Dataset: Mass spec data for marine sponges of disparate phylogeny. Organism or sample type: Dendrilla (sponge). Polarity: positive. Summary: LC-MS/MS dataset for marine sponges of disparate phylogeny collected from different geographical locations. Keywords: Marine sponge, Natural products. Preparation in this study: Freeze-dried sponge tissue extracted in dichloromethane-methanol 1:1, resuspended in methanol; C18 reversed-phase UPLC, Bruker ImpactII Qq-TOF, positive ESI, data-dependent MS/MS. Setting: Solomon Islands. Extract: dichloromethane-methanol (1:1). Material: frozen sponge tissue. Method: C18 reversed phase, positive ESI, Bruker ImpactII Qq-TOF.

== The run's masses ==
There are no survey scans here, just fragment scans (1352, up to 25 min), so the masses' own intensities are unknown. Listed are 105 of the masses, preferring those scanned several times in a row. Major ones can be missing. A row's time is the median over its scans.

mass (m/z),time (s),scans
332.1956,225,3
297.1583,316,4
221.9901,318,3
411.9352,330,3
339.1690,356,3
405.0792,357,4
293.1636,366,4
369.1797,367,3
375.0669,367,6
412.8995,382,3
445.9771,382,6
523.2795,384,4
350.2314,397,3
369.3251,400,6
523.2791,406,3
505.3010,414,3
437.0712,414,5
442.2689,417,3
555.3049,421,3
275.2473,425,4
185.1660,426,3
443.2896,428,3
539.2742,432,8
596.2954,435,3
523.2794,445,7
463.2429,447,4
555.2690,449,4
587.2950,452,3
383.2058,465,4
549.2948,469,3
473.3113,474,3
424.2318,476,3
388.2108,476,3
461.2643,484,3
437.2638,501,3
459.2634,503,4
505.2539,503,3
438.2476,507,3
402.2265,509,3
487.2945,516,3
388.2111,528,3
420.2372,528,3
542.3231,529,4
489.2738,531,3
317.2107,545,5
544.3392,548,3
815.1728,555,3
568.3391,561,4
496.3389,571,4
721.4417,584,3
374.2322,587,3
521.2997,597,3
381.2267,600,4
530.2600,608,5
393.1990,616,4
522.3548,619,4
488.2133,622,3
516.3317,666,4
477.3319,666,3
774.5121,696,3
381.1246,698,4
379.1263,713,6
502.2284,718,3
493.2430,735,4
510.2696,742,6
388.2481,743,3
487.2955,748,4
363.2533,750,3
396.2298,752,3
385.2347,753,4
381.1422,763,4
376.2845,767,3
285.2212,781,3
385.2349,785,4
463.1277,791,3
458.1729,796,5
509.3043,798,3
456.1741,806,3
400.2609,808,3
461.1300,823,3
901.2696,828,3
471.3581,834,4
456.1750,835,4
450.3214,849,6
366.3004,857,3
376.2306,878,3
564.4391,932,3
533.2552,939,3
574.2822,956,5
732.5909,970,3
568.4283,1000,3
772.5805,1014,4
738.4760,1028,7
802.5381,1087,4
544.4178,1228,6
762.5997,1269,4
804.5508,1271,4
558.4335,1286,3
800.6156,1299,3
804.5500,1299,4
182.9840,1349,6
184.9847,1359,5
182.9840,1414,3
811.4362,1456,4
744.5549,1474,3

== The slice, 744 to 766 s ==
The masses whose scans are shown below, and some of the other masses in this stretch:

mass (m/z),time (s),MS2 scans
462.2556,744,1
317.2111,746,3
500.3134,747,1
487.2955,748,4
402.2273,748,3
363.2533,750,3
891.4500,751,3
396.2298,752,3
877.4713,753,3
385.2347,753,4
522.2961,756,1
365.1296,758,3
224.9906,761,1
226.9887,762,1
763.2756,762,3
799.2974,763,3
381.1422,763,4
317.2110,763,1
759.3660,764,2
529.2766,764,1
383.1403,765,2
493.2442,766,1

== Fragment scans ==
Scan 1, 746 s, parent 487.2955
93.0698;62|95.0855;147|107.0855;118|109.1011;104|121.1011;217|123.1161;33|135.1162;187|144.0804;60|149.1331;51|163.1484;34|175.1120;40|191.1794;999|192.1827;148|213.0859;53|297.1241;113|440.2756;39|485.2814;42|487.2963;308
Low-mass fragments fit 149.1331 C11H17+, 144.0804 C10H10N+, 135.1162 C10H15+, 121.1011 C9H13+, 109.1011 C8H13+, 107.0855 C8H11+, 95.0855 C7H11+, 93.0698 C7H9+. No formula scored well. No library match.

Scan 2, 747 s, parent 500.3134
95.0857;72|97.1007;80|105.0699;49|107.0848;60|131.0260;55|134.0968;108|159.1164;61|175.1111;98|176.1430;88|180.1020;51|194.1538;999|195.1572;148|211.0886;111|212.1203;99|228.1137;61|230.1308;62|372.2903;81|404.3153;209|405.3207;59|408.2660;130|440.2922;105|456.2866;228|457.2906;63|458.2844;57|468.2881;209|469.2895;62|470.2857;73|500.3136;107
Precursor loses CH4O to 468.2881, C2H4O2 to 440.2922. Low-mass fragments fit 159.1164 C12H15+, 134.0968 C9H12N+, 97.1007 C7H13+, 95.0857 C7H11+. No formula scored well. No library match.

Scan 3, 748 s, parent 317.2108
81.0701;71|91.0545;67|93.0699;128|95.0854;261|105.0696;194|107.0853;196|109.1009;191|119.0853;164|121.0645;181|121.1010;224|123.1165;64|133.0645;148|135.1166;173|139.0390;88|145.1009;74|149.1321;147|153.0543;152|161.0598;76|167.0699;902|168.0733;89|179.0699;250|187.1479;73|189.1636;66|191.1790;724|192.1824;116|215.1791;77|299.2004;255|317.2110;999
Ion formula C20H29O3+; adduct and structure open.
Peak formulas, by exact mass:
- 317.2110: C20H29O3+ (precursor)
- 299.2004: C20H27O2+ (H2O lost)
- 215.1791: C16H23+ (C4H6O3 lost)
- 191.1790: C14H23+ (C6H6O3 lost)
- 189.1636: C14H21+ (C6H8O3 lost)
- 187.1479: C14H19+ (C6H10O3 lost)
- 179.0699: C10H11O3+ (C10H18 lost)
- 167.0699: C9H11O3+ (C11H18 lost)
- 161.0598: C10H9O2+ (C10H20O lost)
- 153.0543: C8H9O3+ (C12H20 lost)
- 149.1321: C11H17+ (C9H12O3 lost)
- 145.1009: C11H13+ (C9H16O3 lost)
- 139.0390: C7H7O3+ (C13H22 lost)
- 135.1166: C10H15+ (C10H14O3 lost)
- 133.0645: C9H9O+ (C11H20O2 lost)
- 123.1165: C9H15+ (C11H14O3 lost)
- 121.1010: C9H13+ (C11H16O3 lost)
- 121.0645: C8H9O+ (C12H20O2 lost)
- 119.0853: C9H11+ (C11H18O3 lost)
- 109.1009: C8H13+
- 107.0853: C8H11+
- 105.0696: C8H9+
- 95.0854: C7H11+
- 93.0699: C7H9+
- 91.0545: C7H7+
- 81.0701: C6H9+

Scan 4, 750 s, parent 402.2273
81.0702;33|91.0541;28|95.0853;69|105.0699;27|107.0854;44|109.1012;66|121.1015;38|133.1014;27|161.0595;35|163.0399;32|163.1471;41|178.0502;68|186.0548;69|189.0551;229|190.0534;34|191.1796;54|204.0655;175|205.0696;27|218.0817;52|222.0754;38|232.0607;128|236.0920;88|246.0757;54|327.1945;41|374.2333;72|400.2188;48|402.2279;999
Ion C23H32NO5+, likely [M+H]+ of C23H31NO5; structure open.
Peak formulas, by exact mass:
- 402.2279: C23H32NO5+ (precursor)
- 374.2333: C22H32NO4+ (CO lost)
- 327.1945: C21H27O3+ (C2H5NO2 lost)
- 246.0757: C13H12NO4+ (C10H20O lost)
- 236.0920: C12H14NO4+ (C11H18O lost)
- 232.0607: C12H10NO4+ (C11H22O lost)
- 222.0754: C11H12NO4+ (C12H20O lost)
- 218.0817: C12H12NO3+ (C11H20O2 lost)
- 204.0655: C11H10NO3+ (C12H22O2 lost)
- 191.1796: C14H23+
- 189.0551: C11H9O3+
- 186.0548: C11H8NO2+
- 178.0502: C9H8NO3+
- 163.1471: C12H19+
- 163.0399: C9H7O3+
- 161.0595: C10H9O2+
- 133.1014: C10H13+
- 121.1015: C9H13+
- 109.1012: C8H13+
- 107.0854: C8H11+
- 105.0699: C8H9+
- 95.0853: C7H11+
- 91.0541: C7H7+
- 81.0702: C6H9+

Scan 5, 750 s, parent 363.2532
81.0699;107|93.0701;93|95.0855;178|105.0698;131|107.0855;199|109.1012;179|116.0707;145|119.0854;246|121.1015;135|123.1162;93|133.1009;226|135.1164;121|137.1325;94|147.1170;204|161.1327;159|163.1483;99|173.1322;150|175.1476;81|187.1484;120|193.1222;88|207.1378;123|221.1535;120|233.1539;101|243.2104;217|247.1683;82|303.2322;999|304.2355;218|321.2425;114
Ion formula C22H35O4+; adduct and structure open.
Peak formulas, by exact mass:
- 321.2425: C20H33O3+ (C2H2O lost)
- 303.2322: C20H31O2+ (C2H4O2 lost)
- 247.1683: C16H23O2+ (C6H12O2 lost)
- 243.2104: C18H27+ (C4H8O4 lost)
- 233.1539: C15H21O2+ (C7H14O2 lost)
- 221.1535: C14H21O2+ (C8H14O2 lost)
- 207.1378: C13H19O2+ (C9H16O2 lost)
- 193.1222: C12H17O2+ (C10H18O2 lost)
- 187.1484: C14H19+ (C8H16O4 lost)
- 175.1476: C13H19+ (C9H16O4 lost)
- 173.1322: C13H17+ (C9H18O4 lost)
- 163.1483: C12H19+
- 161.1327: C12H17+
- 147.1170: C11H15+
- 137.1325: C10H17+
- 135.1164: C10H15+
- 133.1009: C10H13+
- 123.1162: C9H15+
- 121.1015: C9H13+
- 119.0854: C9H11+
- 109.1012: C8H13+
- 107.0855: C8H11+
- 105.0698: C8H9+
- 95.0855: C7H11+
- 93.0701: C7H9+
- 81.0699: C6H9+

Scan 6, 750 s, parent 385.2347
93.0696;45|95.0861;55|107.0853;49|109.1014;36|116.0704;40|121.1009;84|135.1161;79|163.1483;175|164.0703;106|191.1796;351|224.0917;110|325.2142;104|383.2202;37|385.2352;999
Ion C22H34NaO4+, likely [M+Na]+ of C22H34O4; structure open. Class: Prenol lipids.
Peak formulas, by exact mass:
- 385.2352: C22H34NaO4+ (precursor)
- 325.2142: C20H30NaO2+ (C2H4O2 lost)
- 191.1796: C14H23+ (C8H11NaO4 lost)
- 163.1483: C12H19+
- 135.1161: C10H15+
- 121.1009: C9H13+
- 109.1014: C8H13+
- 107.0853: C8H11+
- 95.0861: C7H11+
- 93.0696: C7H9+

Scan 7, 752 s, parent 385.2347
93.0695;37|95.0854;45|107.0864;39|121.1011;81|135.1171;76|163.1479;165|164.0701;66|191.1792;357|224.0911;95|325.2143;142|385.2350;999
Ion C22H34NaO4+, likely [M+Na]+ of C22H34O4; structure open. Class: Prenol lipids.
Peak formulas, by exact mass:
- 385.2350: C22H34NaO4+ (precursor)
- 325.2143: C20H30NaO2+ (C2H4O2 lost)
- 191.1792: C14H23+ (C8H11NaO4 lost)
- 163.1479: C12H19+
- 135.1171: C10H15+
- 121.1011: C9H13+
- 107.0864: C8H11+
- 95.0854: C7H11+
- 93.0695: C7H9+

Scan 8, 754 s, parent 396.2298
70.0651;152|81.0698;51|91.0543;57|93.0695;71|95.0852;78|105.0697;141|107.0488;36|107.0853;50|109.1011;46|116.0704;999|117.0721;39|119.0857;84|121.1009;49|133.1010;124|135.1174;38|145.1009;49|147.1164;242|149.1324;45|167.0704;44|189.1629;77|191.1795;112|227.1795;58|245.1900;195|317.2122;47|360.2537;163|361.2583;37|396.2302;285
Precursor loses HCl to 360.2537. Low-mass fragments fit 147.1164 C11H15+, 133.1010 C10H13+, 119.0857 C9H11+, 116.0704 C5H10NO2+, 107.0853 C8H11+, 105.0697 C8H9+, 95.0852 C7H11+, 93.0695 C7H9+, 91.0543 C7H7+, 81.0698 C6H9+, 70.0651 C4H8N+. Candidate ion formulas, none certain: C21H35NO4P+ 0.45. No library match.

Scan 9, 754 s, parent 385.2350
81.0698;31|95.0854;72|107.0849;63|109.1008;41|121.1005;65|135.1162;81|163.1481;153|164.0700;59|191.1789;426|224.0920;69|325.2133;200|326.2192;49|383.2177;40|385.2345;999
Ion C22H34NaO4+, likely [M+Na]+ of C22H34O4; structure open. Class: Prenol lipids.
Peak formulas, by exact mass:
- 385.2345: C22H34NaO4+ (precursor)
- 325.2133: C20H30NaO2+ (C2H4O2 lost)
- 191.1789: C14H23+ (C8H11NaO4 lost)
- 163.1481: C12H19+
- 135.1162: C10H15+
- 121.1005: C9H13+
- 109.1008: C8H13+
- 107.0849: C8H11+
- 95.0854: C7H11+
- 81.0698: C6H9+

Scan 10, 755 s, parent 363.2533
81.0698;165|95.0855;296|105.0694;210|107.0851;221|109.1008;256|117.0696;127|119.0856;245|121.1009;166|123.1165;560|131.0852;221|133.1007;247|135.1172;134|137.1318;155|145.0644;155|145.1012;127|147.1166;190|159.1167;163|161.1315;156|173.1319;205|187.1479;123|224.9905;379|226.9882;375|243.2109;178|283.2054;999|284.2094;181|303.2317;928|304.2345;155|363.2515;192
Elutes with scan 6, and together they fit one molecule, C22H34O4, as [M+Na]+ there and [M+H]+ here. The ion is then C22H35O4+.
Peak formulas, by exact mass:
- 363.2515: C22H35O4+ (precursor)
- 303.2317: C20H31O2+ (C2H4O2 lost)
- 283.2054: C20H27O+
- 243.2109: C18H27+ (C4H8O4 lost)
- 187.1479: C14H19+ (C8H16O4 lost)
- 173.1319: C13H17+ (C9H18O4 lost)
- 161.1315: C12H17+
- 159.1167: C12H15+
- 147.1166: C11H15+
- 145.1012: C11H13+
- 145.0644: C10H9O+
- 137.1318: C10H17+
- 135.1172: C10H15+
- 133.1007: C10H13+
- 131.0852: C10H11+
- 123.1165: C9H15+
- 121.1009: C9H13+
- 119.0856: C9H11+
- 117.0696: C9H9+
- 109.1008: C8H13+
- 107.0851: C8H11+
- 105.0694: C8H9+
- 95.0855: C7H11+
- 81.0698: C6H9+

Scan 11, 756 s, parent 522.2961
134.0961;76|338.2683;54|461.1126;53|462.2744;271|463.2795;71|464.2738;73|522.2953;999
Ion formula probably C33H41NNaO3+. This ion alone may not settle the call.
Peak formulas, by exact mass:
- 522.2953: C33H41NNaO3+ (precursor)
- 462.2744: C31H37NNaO+ (C2H4O2 lost)
- 134.0961: C9H12N+

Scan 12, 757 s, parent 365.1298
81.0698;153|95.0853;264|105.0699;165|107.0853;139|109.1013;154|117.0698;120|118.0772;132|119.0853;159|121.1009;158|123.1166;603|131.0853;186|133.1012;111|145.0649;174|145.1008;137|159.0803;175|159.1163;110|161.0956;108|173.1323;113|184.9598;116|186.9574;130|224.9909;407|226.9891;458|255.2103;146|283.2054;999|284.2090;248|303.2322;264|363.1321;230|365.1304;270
Low-mass fragments fit 173.1323 C13H17+, 159.1163 C12H15+, 145.1008 C11H13+, 133.1012 C10H13+, 131.0853 C10H11+, 123.1166 C9H15+, 121.1009 C9H13+, 119.0853 C9H11+, 117.0698 C9H9+, 109.1013 C8H13+, 107.0853 C8H11+, 105.0699 C8H9+, 95.0853 C7H11+, 81.0698 C6H9+. No formula scored well. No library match.

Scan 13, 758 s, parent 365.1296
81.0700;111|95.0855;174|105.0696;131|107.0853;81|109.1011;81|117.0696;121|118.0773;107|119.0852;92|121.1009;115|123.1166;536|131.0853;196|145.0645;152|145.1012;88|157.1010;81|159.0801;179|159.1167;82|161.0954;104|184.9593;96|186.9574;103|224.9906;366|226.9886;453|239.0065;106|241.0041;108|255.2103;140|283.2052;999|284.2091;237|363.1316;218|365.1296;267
Low-mass fragments fit 159.1167 C12H15+, 157.1010 C12H13+, 145.1012 C11H13+, 131.0853 C10H11+, 123.1166 C9H15+, 121.1009 C9H13+, 119.0852 C9H11+, 117.0696 C9H9+, 109.1011 C8H13+, 107.0853 C8H11+, 105.0696 C8H9+, 95.0855 C7H11+, 81.0700 C6H9+. No formula scored well. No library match.

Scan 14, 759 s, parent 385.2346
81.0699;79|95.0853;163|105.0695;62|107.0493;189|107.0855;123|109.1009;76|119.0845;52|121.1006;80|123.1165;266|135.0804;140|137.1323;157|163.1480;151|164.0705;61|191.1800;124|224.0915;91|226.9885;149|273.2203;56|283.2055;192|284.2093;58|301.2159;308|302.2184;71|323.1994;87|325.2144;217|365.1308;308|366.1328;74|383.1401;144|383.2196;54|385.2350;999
Ion C22H34NaO4+, likely [M+Na]+ of C22H34O4; structure open.
Peak formulas, by exact mass:
- 385.2350: C22H34NaO4+ (precursor)
- 325.2144: C20H30NaO2+ (C2H4O2 lost)
- 301.2159: C20H29O2+ (C2H5NaO2 lost)
- 283.2055: C20H27O+
- 191.1800: C14H23+ (C8H11NaO4 lost)
- 163.1480: C12H19+
- 137.1323: C10H17+
- 135.0804: C9H11O+
- 123.1165: C9H15+
- 121.1006: C9H13+
- 119.0845: C9H11+
- 109.1009: C8H13+
- 107.0855: C8H11+
- 107.0493: C7H7O+
- 105.0695: C8H9+
- 95.0853: C7H11+
- 81.0699: C6H9+

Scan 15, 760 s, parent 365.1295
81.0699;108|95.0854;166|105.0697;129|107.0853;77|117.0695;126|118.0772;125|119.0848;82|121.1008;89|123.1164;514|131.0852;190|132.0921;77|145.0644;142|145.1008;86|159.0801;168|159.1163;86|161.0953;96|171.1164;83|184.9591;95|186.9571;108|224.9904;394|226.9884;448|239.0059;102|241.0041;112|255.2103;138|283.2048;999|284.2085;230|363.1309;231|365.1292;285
Low-mass fragments fit 171.1164 C13H15+, 159.1163 C12H15+, 145.1008 C11H13+, 131.0852 C10H11+, 123.1164 C9H15+, 121.1008 C9H13+, 117.0695 C9H9+, 107.0853 C8H11+, 105.0697 C8H9+, 95.0854 C7H11+, 81.0699 C6H9+. No formula scored well. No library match.

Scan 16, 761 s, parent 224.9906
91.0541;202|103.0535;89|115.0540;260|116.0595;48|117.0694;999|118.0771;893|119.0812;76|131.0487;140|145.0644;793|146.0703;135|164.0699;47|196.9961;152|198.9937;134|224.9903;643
Ion C10H10BrO+, likely [M+H]+ of C10H9BrO; structure open.
Peak formulas, by exact mass:
- 224.9903: C10H10BrO+ (precursor)
- 196.9961: C9H10Br+ (CO lost)
- 145.0644: C10H9O+ (HBr lost)
- 131.0487: C9H7O+ (CH3Br lost)
- 117.0694: C9H9+ (CHBrO lost)
- 115.0540: C9H7+ (CH3BrO lost)
- 103.0535: C8H7+ (C2H3BrO lost)
- 91.0541: C7H7+ (C3H3BrO lost)

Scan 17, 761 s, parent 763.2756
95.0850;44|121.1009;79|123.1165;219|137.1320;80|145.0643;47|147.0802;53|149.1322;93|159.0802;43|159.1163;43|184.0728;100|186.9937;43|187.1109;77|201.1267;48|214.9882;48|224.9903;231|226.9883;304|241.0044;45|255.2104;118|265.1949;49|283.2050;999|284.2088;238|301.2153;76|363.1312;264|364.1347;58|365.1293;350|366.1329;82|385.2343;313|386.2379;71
Low-mass fragments fit 149.1322 C11H17+, 137.1320 C10H17+, 123.1165 C9H15+, 121.1009 C9H13+. No formula scored well. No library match.

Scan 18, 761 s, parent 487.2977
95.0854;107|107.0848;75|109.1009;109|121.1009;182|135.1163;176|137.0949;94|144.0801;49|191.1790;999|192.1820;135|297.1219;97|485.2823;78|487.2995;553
Low-mass fragments fit 135.1163 C10H15+, 121.1009 C9H13+, 109.1009 C8H13+, 95.0854 C7H11+. No formula scored well. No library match.

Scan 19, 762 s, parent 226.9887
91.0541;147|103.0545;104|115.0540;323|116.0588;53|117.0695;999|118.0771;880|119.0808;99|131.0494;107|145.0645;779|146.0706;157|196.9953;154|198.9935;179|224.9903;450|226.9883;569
Precursor loses CO to 198.9935. No formula scored well. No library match.

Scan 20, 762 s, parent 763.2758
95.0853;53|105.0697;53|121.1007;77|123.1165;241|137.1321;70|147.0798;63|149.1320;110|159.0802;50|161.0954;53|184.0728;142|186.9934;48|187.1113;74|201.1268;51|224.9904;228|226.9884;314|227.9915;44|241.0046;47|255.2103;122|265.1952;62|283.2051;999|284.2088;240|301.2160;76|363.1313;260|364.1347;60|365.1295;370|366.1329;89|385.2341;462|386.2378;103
Low-mass fragments fit 149.1320 C11H17+, 137.1321 C10H17+, 123.1165 C9H15+, 121.1007 C9H13+, 105.0697 C8H9+, 95.0853 C7H11+. No formula scored well. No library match.

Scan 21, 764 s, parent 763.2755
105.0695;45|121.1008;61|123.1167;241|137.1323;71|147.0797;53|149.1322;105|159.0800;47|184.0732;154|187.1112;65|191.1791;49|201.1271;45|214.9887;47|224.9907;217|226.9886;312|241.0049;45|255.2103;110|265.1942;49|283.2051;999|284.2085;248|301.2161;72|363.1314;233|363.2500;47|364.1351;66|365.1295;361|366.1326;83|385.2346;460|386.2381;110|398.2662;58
Low-mass fragments fit 149.1322 C11H17+, 137.1323 C10H17+, 123.1167 C9H15+, 121.1008 C9H13+. No formula scored well. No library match.

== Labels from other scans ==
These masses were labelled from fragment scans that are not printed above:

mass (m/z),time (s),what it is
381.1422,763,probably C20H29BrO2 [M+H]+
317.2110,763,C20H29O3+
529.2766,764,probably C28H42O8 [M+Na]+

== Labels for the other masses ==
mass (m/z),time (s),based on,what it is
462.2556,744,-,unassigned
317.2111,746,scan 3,C20H29O3+
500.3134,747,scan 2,unassigned
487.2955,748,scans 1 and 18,unassigned
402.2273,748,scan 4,probably C23H31NO5 [M+H]+
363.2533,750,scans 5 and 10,probably C22H34O4 [M+H]+
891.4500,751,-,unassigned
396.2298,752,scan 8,unassigned
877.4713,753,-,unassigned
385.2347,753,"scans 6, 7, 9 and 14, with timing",probably [M+Na]+ of the molecule that gives 363.2533 (C22H34O4)
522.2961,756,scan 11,tentatively C33H41NNaO3+
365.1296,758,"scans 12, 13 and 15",unassigned
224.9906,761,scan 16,probably C10H9BrO [M+H]+
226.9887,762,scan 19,unassigned
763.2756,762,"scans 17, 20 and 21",unassigned
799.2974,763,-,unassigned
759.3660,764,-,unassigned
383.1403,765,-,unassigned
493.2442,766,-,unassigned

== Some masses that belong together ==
- At 750 s, 2 masses probably come from one molecule, C22H34O4: 363.2533 [M+H]+ and 385.2347 [M+Na]+.